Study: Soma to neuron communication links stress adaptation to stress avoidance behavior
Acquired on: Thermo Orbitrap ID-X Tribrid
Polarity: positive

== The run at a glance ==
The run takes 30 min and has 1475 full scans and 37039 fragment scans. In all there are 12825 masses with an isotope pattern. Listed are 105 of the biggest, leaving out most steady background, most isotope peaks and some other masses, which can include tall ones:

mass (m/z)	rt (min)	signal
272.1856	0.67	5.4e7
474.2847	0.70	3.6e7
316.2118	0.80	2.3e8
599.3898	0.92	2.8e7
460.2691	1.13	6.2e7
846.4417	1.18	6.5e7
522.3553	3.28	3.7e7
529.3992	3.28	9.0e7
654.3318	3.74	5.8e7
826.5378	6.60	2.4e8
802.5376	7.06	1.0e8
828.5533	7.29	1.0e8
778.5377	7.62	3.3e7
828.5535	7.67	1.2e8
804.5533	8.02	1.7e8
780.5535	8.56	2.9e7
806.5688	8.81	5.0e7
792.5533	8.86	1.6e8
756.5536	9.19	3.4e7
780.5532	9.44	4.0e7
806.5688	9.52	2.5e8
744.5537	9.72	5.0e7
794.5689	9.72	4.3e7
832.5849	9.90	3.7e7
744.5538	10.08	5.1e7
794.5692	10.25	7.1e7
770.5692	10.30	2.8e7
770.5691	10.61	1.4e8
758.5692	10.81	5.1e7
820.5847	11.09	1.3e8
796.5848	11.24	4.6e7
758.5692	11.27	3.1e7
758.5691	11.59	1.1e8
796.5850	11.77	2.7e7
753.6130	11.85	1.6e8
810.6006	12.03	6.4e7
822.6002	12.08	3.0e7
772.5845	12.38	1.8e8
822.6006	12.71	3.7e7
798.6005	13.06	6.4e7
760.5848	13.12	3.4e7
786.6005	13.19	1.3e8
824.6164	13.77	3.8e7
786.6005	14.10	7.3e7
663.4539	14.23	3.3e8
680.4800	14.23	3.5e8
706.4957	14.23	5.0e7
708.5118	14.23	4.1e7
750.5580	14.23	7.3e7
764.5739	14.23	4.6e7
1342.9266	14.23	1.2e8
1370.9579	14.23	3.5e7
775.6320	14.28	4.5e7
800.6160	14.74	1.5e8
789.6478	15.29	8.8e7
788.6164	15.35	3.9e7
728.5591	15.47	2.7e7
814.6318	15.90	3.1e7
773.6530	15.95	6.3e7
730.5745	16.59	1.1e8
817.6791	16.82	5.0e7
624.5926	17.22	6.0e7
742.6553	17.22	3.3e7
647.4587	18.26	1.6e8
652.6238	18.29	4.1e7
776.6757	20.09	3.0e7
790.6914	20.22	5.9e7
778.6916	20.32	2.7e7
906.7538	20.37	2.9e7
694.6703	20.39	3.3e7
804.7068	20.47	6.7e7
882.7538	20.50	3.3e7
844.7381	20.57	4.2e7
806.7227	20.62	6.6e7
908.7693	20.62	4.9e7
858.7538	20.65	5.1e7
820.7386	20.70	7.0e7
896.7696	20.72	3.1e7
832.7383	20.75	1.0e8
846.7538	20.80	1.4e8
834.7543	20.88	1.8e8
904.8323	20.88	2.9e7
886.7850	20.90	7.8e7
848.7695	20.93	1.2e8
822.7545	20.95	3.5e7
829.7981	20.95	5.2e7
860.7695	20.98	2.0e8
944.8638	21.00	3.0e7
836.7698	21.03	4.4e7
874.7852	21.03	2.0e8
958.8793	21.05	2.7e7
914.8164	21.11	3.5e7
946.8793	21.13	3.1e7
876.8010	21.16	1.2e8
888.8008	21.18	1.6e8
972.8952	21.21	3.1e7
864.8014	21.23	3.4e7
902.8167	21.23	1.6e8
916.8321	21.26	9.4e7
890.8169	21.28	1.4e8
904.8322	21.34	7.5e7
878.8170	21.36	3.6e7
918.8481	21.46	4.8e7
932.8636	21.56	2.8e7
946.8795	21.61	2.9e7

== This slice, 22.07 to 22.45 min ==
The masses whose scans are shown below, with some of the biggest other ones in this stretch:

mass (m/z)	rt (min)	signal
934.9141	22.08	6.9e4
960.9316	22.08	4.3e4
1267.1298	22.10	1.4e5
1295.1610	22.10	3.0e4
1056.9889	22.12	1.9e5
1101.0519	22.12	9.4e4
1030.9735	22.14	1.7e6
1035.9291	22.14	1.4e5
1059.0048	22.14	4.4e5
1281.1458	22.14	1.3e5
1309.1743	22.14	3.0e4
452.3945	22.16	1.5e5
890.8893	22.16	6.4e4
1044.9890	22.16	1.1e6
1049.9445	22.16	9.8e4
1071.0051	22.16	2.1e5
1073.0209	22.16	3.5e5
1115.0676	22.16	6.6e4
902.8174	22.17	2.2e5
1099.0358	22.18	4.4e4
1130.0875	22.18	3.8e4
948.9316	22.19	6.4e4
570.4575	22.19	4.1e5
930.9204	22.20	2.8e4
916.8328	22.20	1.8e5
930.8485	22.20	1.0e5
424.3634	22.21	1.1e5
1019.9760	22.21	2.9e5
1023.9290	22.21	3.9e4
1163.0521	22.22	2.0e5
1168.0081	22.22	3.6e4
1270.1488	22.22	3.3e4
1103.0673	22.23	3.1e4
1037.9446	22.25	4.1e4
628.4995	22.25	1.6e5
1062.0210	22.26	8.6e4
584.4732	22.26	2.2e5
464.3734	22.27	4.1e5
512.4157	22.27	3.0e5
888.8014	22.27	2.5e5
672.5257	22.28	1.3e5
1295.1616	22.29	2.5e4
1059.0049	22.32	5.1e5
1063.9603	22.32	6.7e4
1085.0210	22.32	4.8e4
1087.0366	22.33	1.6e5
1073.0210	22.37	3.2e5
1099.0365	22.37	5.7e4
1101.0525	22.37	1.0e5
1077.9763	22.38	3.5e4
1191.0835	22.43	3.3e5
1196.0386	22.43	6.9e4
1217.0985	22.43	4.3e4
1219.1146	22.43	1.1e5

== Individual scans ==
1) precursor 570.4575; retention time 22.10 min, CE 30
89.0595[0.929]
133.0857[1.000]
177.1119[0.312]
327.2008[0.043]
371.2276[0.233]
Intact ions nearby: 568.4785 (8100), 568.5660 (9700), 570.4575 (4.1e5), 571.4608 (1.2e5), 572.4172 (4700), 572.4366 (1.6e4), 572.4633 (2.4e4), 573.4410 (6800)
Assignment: Likely formula C29H60O9 ([M+NH4]+, ion C29H64NO9+).
Peak assignments: 89.0595 = C4H9O2+; 133.0857 = C6H13O3+; 177.1119 = C8H17O4+; 327.2008 = C14H31O8+; 371.2276 = C16H35O9+
Structure candidates for C29H60O9 [M+NH4]+, most likely first: CCCCCCCCCCCC(C)OCCOCCOCCOCCOCCOCCOCCOCCO, p=26%; CCCCCCCCCCCCCOCCOCCOCCOCCOCCOCCOCCOCCO, p=14%; CCCCCCCCCCC(CC)OCCOCCOCCOCCOCCOCCOCCOCCO (in silico), p=4%; CCCCCCC(CCCCCC)OCCOCCOCCOCCOCCOCCOCCOCCO (in silico), p=3%; something else, p=53%

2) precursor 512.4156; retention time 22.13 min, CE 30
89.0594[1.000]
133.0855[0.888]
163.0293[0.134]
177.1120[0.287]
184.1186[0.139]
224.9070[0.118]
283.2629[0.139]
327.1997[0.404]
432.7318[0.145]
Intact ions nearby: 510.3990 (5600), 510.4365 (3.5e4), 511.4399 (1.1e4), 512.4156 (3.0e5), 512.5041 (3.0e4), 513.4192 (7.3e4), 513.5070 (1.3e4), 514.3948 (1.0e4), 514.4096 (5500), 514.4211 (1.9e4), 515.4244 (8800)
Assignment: Likely formula C26H54O8 ([M+NH4]+, ion C26H58NO8+).
Peak assignments: 89.0594 = C4H9O2+; 133.0855 = C6H13O3+; 177.1120 = C8H17O4+

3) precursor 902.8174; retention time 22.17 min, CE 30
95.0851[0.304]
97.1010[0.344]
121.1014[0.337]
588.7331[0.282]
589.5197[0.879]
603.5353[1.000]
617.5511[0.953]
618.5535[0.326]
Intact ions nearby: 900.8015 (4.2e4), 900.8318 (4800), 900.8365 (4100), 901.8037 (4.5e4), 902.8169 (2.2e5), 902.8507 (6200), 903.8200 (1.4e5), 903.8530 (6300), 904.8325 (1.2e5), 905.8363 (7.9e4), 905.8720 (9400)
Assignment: [M+NH4]+ of TG 54:3, C57H104O6 (rule-based lipid annotation).
Peak assignments: 95.0851 = C7H11+; 97.1010 = C7H13+; 121.1014 = C9H13+; 589.5197 = C38H69O4+; 603.5353 = C39H71O4+; 617.5511 = C40H73O4+

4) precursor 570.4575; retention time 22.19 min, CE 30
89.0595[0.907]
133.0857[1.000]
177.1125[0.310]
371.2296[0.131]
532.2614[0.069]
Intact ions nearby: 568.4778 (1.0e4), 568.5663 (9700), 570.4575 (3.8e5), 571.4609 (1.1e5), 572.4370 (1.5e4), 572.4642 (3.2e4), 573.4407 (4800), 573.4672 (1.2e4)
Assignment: Likely formula C29H60O9 ([M+NH4]+, ion C29H64NO9+). Likely class: Organooxygen compounds.
Peak assignments: 89.0595 = C4H9O2+; 133.0857 = C6H13O3+; 177.1125 = C8H17O4+
Structure candidates for C29H60O9 [M+NH4]+, most likely first: CCCCCCCCCCCC(C)OCCOCCOCCOCCOCCOCCOCCOCCO, p=26%; CCCCCCCCCCCCCOCCOCCOCCOCCOCCOCCOCCOCCO, p=14%; CCCCCCCCCCC(CC)OCCOCCOCCOCCOCCOCCOCCOCCO (in silico), p=4%; CCCCCCC(CCCCCC)OCCOCCOCCOCCOCCOCCOCCOCCO (in silico), p=3%; something else, p=53%

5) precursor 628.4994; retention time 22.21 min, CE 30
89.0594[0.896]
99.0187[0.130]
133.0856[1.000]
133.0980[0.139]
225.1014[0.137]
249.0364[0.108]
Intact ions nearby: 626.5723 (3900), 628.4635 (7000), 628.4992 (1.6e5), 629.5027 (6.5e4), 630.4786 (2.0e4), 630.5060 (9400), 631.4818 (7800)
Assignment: Ion formula probably C32H70NO10+.
Peak assignments: 89.0594 = C4H9O2+; 133.0856 = C6H13O3+
Structure candidates for C32H66O10 [M+NH4]+, most likely first: CCCCCCCCCCCCCCOCCOCCOCCOCCOCCOCCOCCOCCOCCO, p=39%; CCCCCCCCOCCOCCOCCOCCOCCOCCOCCOCCOCCOCCCCCC, p=4%; CCCCCCCOCCOCCOCCOCCOCCOCCOCCOCCOCCOCCCCCCC, p=3%; something else, p=54%

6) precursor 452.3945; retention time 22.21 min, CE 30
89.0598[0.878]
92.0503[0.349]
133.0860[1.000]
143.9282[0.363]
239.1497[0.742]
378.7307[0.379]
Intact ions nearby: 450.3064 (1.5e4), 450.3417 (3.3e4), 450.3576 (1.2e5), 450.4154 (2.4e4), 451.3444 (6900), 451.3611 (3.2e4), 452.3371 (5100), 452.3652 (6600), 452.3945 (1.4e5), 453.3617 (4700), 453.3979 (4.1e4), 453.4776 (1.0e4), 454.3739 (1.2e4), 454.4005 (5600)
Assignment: Ion formula C24H54NO6+; adduct and structure open.

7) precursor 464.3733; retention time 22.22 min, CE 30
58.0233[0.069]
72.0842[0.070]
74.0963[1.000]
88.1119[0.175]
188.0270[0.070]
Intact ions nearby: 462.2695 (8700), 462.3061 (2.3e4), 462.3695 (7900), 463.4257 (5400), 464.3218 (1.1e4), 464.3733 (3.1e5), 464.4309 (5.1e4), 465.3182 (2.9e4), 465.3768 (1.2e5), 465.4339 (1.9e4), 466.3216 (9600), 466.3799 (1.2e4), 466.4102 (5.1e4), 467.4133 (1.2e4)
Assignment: Ion formula probably C28H50NO4+.
Peak assignments: 74.0963 = C4H12N+; 88.1119 = C5H14N+

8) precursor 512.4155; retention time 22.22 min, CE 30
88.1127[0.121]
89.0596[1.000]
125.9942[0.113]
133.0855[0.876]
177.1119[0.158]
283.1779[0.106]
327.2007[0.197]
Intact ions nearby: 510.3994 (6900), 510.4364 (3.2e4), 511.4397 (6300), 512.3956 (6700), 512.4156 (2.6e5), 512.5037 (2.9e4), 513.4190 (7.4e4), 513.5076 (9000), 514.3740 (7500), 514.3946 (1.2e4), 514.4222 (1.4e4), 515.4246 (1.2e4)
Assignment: Likely formula C26H54O8 ([M+NH4]+, ion C26H58NO8+).
Peak assignments: 89.0596 = C4H9O2+; 133.0855 = C6H13O3+; 177.1119 = C8H17O4+; 327.2007 = C14H31O8+

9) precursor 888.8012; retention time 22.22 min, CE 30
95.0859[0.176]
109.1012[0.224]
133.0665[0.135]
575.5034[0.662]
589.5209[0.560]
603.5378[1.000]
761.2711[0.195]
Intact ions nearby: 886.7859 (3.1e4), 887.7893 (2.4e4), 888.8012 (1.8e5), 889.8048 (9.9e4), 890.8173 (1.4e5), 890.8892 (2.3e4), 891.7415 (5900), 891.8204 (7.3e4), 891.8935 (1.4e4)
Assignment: Ion formula C56H106NO6+; adduct and structure open.

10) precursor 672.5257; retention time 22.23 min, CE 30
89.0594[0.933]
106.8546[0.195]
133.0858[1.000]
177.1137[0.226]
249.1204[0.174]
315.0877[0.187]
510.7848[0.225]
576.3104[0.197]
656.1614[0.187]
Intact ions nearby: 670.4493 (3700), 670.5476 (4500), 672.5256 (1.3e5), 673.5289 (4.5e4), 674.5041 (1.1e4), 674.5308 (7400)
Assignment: Ion formula C34H74NO11+; adduct and structure open.
Peak assignments: 89.0594 = C4H9O2+; 133.0858 = C6H13O3+; 177.1137 = C11H15NO+•

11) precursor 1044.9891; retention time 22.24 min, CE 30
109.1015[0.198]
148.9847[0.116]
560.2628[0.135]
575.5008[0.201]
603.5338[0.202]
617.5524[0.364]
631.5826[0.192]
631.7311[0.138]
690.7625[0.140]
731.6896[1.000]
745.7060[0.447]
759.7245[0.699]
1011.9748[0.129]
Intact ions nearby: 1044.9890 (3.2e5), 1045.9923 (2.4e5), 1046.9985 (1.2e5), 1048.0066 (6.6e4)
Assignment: Ion formula probably C67H130NO6+.
Peak assignments: 109.1015 = C8H13+; 575.5008 = C37H67O4+; 603.5338 = C39H71O4+; 731.6896 = C48H91O4+; 745.7060 = C49H93O4+

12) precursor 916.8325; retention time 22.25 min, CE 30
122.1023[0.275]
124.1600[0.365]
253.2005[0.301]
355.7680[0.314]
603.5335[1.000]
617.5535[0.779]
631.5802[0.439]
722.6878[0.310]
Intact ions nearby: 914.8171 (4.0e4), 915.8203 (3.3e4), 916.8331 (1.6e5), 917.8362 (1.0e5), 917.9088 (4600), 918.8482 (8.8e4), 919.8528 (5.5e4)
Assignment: Likely formula C58H106O6 ([M+NH4]+, ion C58H110NO6+).

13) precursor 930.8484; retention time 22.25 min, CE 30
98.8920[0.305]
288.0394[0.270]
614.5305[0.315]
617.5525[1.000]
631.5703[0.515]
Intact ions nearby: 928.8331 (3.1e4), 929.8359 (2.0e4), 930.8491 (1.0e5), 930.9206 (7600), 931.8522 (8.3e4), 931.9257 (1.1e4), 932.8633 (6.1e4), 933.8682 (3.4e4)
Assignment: Ion formula probably C59H112NO6+. A better scan would help confirm this.

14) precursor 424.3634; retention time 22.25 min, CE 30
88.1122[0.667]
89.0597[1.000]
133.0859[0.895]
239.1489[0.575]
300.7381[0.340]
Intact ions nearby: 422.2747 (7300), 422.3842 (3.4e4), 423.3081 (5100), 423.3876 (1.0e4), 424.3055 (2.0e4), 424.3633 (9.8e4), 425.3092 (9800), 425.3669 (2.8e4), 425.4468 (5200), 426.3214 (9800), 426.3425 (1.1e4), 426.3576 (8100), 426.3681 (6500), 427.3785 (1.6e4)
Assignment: Ion formula C22H50NO6+; adduct and structure open.
Peak assignments: 239.1489 = C10H23O6+

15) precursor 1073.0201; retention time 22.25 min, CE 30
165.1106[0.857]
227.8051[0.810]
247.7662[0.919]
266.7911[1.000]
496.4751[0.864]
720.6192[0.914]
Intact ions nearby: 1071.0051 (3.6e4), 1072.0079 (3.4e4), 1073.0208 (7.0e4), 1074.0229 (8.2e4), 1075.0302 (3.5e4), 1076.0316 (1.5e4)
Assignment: Ion formula C69H134NO6+; adduct and structure open. A better scan would help confirm this. Much of the strong signal is not assigned to this ion.

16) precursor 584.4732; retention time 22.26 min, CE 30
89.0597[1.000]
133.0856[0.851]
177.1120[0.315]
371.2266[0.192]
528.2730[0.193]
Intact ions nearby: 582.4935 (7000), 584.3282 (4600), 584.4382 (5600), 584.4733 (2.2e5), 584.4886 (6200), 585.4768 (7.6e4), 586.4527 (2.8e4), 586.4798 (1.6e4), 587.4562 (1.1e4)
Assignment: [M+NH4]+ of C30H62O9; a weak lead is CCCCCCCCCCCCCCOCCOCCOCCOCCOCCOCCOCCOCCO or something close to it.
Peak assignments: 89.0597 = C4H9O2+; 133.0856 = C6H13O3+; 177.1120 = C8H17O4+; 371.2266 = C16H35O9+

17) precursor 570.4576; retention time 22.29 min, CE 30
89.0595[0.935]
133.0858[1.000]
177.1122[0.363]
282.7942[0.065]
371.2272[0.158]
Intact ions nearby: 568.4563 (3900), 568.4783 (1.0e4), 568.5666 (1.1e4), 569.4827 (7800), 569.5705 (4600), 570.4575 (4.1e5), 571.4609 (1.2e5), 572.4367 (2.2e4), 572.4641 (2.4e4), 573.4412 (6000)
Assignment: Likely formula C29H60O9 ([M+NH4]+, ion C29H64NO9+). Likely class: Organooxygen compounds.
Peak assignments: 89.0595 = C4H9O2+; 133.0858 = C6H13O3+; 177.1122 = C8H17O4+; 371.2272 = C16H35O9+
Structure candidates for C29H60O9 [M+NH4]+, most likely first: CCCCCCCCCCCC(C)OCCOCCOCCOCCOCCOCCOCCOCCO, p=26%; CCCCCCCCCCCCCOCCOCCOCCOCCOCCOCCOCCOCCO, p=14%; CCCCCCCCCCC(CC)OCCOCCOCCOCCOCCOCCOCCOCCO (in silico), p=4%; CCCCCCC(CCCCCC)OCCOCCOCCOCCOCCOCCOCCOCCO (in silico), p=3%; something else, p=53%

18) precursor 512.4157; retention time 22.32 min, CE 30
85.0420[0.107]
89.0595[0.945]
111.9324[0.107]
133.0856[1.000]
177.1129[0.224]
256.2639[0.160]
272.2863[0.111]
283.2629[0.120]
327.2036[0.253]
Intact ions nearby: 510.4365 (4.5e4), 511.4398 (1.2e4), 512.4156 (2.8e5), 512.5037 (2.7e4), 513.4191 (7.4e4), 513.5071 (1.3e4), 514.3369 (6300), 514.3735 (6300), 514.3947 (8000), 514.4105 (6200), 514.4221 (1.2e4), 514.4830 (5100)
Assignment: Likely formula C26H54O8 ([M+NH4]+, ion C26H58NO8+). Likely class: Organooxygen compounds.
Peak assignments: 89.0595 = C4H9O2+; 133.0856 = C6H13O3+; 256.2639 = C16H34NO+

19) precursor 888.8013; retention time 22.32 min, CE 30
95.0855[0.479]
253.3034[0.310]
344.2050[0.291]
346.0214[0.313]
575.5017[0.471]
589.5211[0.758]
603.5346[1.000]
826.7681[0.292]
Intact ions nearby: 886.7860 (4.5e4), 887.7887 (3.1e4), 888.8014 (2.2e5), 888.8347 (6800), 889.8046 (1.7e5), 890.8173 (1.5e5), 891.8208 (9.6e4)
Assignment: Lipid: TG 53:3 (C56H102O6, [M+NH4]+).
Peak assignments: 95.0855 = C7H11+; 575.5017 = C37H67O4+; 603.5346 = C39H71O4+

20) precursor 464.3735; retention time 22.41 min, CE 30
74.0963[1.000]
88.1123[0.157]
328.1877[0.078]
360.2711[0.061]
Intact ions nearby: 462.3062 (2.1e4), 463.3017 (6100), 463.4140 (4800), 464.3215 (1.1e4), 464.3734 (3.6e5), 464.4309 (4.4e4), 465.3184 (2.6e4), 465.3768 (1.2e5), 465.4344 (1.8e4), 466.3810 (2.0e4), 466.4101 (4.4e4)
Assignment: Ion formula C28H50NO4+; adduct and structure open.
Peak assignments: 74.0963 = C4H12N+; 88.1123 = C5H14N+

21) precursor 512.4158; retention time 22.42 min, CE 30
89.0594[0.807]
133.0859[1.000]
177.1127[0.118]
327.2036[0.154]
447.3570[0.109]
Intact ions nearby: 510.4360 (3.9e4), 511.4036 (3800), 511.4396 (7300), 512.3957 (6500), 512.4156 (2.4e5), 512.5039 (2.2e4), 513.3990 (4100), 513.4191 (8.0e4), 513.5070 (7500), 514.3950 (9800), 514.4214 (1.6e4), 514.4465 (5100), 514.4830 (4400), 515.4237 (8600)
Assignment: Likely formula C26H54O8 ([M+NH4]+, ion C26H58NO8+). Likely class: Organooxygen compounds.
Peak assignments: 89.0594 = C4H9O2+; 133.0859 = C6H13O3+; 177.1127 = C8H17O4+

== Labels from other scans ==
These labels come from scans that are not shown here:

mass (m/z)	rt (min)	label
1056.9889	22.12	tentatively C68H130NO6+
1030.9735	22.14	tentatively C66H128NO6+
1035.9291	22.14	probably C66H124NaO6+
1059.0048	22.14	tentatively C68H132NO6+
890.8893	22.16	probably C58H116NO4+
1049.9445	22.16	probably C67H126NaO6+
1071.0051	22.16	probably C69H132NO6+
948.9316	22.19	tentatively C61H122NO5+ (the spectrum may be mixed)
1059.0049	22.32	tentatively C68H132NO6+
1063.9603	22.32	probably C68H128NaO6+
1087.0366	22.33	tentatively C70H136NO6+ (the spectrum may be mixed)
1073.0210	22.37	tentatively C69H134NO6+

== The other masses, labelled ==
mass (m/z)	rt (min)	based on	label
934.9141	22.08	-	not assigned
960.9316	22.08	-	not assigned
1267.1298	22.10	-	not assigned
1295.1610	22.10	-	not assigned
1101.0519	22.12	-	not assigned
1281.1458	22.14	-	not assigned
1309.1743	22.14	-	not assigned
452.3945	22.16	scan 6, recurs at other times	C24H54NO6+ (perhaps background, or a peak's tail)
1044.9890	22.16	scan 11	tentatively C67H130NO6+
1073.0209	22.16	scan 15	probably C69H134NO6+ (the spectrum may be mixed)
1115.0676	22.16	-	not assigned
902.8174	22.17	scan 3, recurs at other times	TG 54:3, C57H104O6 [M+NH4]+ (perhaps background, or a peak's tail)
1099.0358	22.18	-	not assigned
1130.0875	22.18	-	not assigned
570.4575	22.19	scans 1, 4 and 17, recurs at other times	probably C29H60O9 [M+NH4]+ (perhaps background, or a peak's tail)
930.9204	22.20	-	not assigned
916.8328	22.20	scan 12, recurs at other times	probably C58H106O6 [M+NH4]+ (perhaps background, or a peak's tail)
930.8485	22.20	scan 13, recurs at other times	tentatively C59H112NO6+ (perhaps background, or a peak's tail)
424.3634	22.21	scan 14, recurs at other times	C22H50NO6+ (perhaps background, or a peak's tail)
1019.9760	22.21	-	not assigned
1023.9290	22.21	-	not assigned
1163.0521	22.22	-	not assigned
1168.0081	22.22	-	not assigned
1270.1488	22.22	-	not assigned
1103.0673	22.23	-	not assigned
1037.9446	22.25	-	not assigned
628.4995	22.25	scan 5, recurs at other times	tentatively C32H70NO10+ (perhaps background, or a peak's tail)
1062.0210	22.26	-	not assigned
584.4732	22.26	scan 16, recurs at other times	tentatively CCCCCCCCCCCCCCOCCOCCOCCOCCOCCOCCOCCOCCO or an isomer, C30H62O9 [M+NH4]+, usually a lab contaminant (perhaps background, or a peak's tail)
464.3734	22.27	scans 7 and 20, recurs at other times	tentatively C28H50NO4+ (perhaps background, or a peak's tail)
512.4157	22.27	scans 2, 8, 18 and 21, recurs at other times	probably C26H54O8 [M+NH4]+ (perhaps background, or a peak's tail)
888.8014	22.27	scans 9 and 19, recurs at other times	TG 53:3, C56H102O6 [M+NH4]+ (perhaps background, or a peak's tail)
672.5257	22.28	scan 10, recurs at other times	C34H74NO11+ (perhaps background, or a peak's tail)
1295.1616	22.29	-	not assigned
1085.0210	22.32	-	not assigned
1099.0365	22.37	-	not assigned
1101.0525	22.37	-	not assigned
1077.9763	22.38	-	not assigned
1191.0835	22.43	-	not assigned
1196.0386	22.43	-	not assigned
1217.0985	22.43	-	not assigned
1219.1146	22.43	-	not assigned